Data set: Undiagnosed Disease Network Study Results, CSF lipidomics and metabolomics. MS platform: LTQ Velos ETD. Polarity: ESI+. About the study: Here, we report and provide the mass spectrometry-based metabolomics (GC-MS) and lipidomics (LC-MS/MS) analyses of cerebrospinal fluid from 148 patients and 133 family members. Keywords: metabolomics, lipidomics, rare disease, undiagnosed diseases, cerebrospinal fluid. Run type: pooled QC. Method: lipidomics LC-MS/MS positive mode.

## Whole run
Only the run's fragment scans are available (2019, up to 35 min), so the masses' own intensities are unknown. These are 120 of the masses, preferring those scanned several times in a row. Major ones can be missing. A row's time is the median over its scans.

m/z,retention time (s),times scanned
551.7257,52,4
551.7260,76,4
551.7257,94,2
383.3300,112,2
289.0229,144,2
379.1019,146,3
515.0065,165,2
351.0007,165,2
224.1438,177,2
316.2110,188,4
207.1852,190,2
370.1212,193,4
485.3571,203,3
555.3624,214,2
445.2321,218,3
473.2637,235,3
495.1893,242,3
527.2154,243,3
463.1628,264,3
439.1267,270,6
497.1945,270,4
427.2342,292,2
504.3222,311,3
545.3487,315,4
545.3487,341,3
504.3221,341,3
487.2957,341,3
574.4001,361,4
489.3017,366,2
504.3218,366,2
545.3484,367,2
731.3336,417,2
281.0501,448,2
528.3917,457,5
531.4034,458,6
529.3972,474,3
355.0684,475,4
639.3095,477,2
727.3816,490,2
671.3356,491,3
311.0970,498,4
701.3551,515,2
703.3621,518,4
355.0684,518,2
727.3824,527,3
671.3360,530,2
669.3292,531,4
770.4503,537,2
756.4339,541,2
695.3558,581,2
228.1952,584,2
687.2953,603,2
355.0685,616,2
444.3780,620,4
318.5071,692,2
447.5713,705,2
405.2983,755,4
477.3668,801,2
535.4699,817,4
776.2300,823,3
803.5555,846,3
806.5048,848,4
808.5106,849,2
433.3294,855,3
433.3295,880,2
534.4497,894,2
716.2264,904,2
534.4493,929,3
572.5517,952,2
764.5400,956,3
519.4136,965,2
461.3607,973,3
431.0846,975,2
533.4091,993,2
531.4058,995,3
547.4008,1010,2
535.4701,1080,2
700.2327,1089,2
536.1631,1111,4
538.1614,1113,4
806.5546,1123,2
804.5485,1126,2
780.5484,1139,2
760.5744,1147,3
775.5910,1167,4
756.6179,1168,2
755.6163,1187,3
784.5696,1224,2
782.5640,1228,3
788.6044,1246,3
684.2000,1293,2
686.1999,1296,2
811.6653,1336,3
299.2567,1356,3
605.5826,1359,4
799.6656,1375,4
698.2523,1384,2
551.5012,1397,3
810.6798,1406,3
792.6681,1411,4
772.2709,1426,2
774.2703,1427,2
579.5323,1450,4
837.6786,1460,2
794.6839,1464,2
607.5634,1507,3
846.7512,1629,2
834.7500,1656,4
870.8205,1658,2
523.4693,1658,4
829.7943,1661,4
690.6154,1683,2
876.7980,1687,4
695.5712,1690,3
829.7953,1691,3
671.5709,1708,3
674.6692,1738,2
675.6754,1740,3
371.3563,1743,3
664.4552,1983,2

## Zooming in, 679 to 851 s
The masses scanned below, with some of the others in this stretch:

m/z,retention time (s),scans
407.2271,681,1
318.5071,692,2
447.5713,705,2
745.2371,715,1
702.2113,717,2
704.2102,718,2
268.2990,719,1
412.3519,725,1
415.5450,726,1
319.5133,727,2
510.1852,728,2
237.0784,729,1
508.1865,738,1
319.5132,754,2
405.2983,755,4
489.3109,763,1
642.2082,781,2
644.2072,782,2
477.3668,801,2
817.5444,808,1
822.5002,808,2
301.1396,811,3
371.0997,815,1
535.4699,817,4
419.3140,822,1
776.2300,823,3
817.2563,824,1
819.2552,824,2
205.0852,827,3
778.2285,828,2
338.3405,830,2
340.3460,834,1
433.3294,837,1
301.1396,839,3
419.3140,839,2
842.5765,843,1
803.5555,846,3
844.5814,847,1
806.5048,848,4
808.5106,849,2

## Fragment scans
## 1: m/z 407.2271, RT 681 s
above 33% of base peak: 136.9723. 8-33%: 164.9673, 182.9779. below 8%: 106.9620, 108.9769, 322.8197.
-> Likely formula C20H38O4S2 ([M+H]+, ion C20H39O4S2+). Estimated probability 0.98.
Assigned peaks: 108.9769 C2H5OS2+ | 136.9723 C3H5O2S2+ | 164.9673 C4H5O3S2+ | 182.9779 C4H7O4S2+
Candidates for C20H38O4S2 [M+H]+, with the chance of each: 0.08 CCCCC(CC)COC(=O)CSSCC(=O)OCC(CC)CCCC | 0.05 CC(C)CCCCCOC(=O)CSSCC(=O)OCCCCCC(C)C | 0.04 CCCCCCCCCCCCCCCCOC(=O)CSSCC(=O)O (in silico) | 0.03 CC(C)CCC(C)COC(=O)CSSCC(=O)OCC(C)CCC(C)C | 0.03 CCCCC(CCC)OC(=O)CSSCC(=O)OC(CCC)CCCC | 0.77 not listed

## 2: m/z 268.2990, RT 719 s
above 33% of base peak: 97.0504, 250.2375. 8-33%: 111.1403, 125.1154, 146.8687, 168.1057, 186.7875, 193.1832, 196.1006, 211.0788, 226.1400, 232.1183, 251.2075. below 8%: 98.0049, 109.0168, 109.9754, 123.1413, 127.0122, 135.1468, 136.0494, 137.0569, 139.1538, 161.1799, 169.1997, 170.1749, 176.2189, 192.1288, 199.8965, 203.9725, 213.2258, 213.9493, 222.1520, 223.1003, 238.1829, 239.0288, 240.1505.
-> Tentative composition C18H38N+. Much of the strong signal is not assigned to this ion.

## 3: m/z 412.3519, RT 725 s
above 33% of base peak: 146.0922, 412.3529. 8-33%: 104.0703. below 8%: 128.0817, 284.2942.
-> Likely formula C23H45N3O3 ([M+H]+, ion C23H46N3O3+). Estimated probability 0.97.
Assigned peaks: 104.0703 C4H10NO2+ | 128.0817 C5H10N3O+ | 146.0922 C5H12N3O2+ | 412.3529 C23H46N3O3+ precursor
Candidates for C23H45N3O3 [M+H]+, with the chance of each: 0.13 CCCCCCCCCCCCCCCCCC(=O)NC(=N)N(C)CC(=O)OC (in silico) | 0.03 CCCCCCCCCCCCCCCCCC(=O)N(CCCC(=O)O)C(=N)N (in silico) | 0.84 not listed

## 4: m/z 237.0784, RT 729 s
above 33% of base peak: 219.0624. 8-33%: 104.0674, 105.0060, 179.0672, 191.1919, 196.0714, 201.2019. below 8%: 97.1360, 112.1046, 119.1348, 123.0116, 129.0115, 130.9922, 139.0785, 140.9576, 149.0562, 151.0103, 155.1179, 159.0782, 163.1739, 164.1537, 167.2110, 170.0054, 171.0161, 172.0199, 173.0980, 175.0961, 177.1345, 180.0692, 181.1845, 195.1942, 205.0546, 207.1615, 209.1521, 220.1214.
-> Tentative composition C12H14ClN2O+. Much of the strong signal is not assigned to this ion.

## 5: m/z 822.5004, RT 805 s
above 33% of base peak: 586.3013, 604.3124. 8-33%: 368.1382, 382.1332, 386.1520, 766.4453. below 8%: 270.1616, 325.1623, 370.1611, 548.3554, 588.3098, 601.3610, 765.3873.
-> Likely formula C48H69N3O7 ([M+Na]+, ion C48H69N3NaO7+). This scan alone may not settle the call. Estimated probability 0.83.
Assigned peaks: 325.1623 C15H26NaO6+ | 368.1382 C23H18N3O2+ | 382.1332 C27H16N3+ | 386.1520 C26H21NNaO+ | 604.3124 C36H43N3NaO4+
Candidates for C48H69N3O7 [M+Na]+, with the chance of each: 0.05 CC(C)(C)c1cc(Cn2c(=O)n(Cc3cc(C(C)(C)C)c(O)c(C(C)(C)C)c3)c(=O)n(Cc3cc(C(C)(C)C)c(O)c(C(C)(C)CO)c3)c2=O)cc(C(C)(C)C)c1O (in silico) | 0.03 CC(C)(C)c1cc(Cn2c(=O)n(Cc3cc(C(C)(C)C)c(O)c(C(C)(C)C)c3)c(=O)n(C(O)c3cc(C(C)(C)C)c(O)c(C(C)(C)C)c3)c2=O)cc(C(C)(C)C)c1O (in silico) | 0.03 CC(C)(C)c1cc(Cn2c(=O)n(Cc3cc(C(C)(C)C)c(O)c(C(C)(C)C)c3)c(=O)n(Cc3cc(C(C)(C)C)c(O)c(C(C)(C)C)c3O)c2=O)cc(C(C)(C)C)c1O (in silico) | 0.89 not listed

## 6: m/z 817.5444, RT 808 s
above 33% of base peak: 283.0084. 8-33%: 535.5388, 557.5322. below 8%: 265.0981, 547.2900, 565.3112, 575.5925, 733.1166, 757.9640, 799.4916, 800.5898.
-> Appears at about the same time as scan 5, and the two masses fit one molecule, C48H69N3O7, as [M+Na]+ there and [M+NH4]+ here. The ion is then C48H73N4O7+.

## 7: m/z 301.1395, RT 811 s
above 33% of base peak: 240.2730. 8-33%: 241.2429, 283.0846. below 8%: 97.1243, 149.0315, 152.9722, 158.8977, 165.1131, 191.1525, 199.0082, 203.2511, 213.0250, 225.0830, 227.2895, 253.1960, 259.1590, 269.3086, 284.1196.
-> Tentative composition C16H22NaO4+. Another ion of the same compound would help confirm this.

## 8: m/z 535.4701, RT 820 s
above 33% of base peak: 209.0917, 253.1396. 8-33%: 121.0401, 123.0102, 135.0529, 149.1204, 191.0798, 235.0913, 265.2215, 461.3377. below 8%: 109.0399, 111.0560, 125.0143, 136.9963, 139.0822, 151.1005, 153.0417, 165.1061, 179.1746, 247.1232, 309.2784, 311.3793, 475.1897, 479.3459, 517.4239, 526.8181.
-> Ion formula C34H63O4+; adduct and structure open. This scan alone may not settle the call. Much of the strong signal is not assigned to this ion.

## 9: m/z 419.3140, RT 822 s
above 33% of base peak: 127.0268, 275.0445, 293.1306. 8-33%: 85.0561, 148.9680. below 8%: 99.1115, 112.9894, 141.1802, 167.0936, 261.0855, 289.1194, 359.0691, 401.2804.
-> Tentative composition C26H43O4+. This scan alone may not settle the call. Much of the strong signal is not assigned to this ion.

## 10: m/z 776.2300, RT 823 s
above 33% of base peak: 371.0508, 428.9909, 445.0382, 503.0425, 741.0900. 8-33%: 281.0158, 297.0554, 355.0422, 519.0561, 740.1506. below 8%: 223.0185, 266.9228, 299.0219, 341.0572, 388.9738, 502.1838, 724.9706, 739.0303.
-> Likely siloxane background ion. This scan alone may not settle the call. Estimated probability 0.93.

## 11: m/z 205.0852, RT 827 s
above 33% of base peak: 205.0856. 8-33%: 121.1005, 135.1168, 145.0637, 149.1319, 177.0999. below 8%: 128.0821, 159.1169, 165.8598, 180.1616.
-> Tentative composition C12H13O3+.

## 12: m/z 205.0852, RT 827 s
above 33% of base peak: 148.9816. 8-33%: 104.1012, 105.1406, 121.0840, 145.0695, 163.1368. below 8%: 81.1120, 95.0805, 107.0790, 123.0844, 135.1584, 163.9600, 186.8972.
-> Tentative composition C12H13O3+. This scan alone may not settle the call. Much of the strong signal is not assigned to this ion.

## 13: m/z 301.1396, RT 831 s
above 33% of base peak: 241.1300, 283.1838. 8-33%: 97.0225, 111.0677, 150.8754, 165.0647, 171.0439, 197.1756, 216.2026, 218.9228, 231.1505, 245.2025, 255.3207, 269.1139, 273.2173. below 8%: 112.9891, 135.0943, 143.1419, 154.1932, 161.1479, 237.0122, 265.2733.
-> Tentative composition C16H22NaO4+. Another ion of the same compound would help confirm this.

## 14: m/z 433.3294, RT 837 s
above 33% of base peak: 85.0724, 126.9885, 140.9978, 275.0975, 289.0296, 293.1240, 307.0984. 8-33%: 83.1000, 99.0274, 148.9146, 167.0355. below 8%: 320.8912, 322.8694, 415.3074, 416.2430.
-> Tentative composition C27H45O4+. This scan alone may not settle the call. Much of the strong signal is not assigned to this ion.

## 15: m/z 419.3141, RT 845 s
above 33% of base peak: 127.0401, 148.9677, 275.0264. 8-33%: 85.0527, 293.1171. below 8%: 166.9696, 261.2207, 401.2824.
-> Tentative composition C26H43O4+. This scan alone may not settle the call. Much of the strong signal is not assigned to this ion.

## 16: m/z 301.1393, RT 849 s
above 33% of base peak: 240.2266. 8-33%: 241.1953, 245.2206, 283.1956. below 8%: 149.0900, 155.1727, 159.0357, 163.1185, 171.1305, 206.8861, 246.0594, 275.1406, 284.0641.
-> Tentative composition C16H22NaO4+. Another ion of the same compound would help confirm this.

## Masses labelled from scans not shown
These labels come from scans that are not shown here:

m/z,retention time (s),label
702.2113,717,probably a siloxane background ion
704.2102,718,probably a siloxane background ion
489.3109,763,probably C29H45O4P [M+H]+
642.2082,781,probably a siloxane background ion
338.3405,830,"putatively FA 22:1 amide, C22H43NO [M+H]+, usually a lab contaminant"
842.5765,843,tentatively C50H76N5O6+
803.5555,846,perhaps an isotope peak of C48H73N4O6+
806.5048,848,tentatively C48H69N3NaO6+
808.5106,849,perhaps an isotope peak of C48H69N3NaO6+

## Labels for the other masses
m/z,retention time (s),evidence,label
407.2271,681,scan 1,probably C20H38O4S2 [M+H]+
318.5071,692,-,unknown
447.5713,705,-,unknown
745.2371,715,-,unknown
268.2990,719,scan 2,tentatively C18H38N+ (the spectrum may be mixed)
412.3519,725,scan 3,probably C23H45N3O3 [M+H]+
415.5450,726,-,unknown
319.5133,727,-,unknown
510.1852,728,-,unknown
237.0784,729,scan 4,tentatively C12H14ClN2O+ (the spectrum may be mixed)
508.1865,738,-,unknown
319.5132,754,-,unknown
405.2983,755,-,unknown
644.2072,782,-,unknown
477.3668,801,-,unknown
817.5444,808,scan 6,probably C48H69N3O7 [M+NH4]+
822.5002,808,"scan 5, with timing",probably [M+Na]+ of the molecule that gives 817.5444 (C48H69N3O7)
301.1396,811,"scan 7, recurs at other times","tentatively C16H22NaO4+ (perhaps background, or a peak's tail)"
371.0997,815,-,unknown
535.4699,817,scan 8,probably C34H63O4+ (the spectrum may be mixed)
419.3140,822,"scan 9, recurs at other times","tentatively C26H43O4+ (the spectrum may be mixed) (perhaps background, or a peak's tail)"
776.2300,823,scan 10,probably a siloxane background ion
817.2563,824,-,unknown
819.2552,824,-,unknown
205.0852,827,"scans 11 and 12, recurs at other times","tentatively C12H13O3+ (perhaps background, or a peak's tail)"
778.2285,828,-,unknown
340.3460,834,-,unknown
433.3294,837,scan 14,tentatively C27H45O4+ (the spectrum may be mixed)
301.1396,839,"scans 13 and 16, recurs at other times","tentatively C16H22NaO4+ (perhaps background, or a peak's tail)"
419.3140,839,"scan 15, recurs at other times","tentatively C26H43O4+ (the spectrum may be mixed) (perhaps background, or a peak's tail)"
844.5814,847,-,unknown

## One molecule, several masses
- At 808 s, 2 masses probably come from one molecule, C48H69N3O7: 817.5444 [M+NH4]+ and 822.5002 [M+Na]+.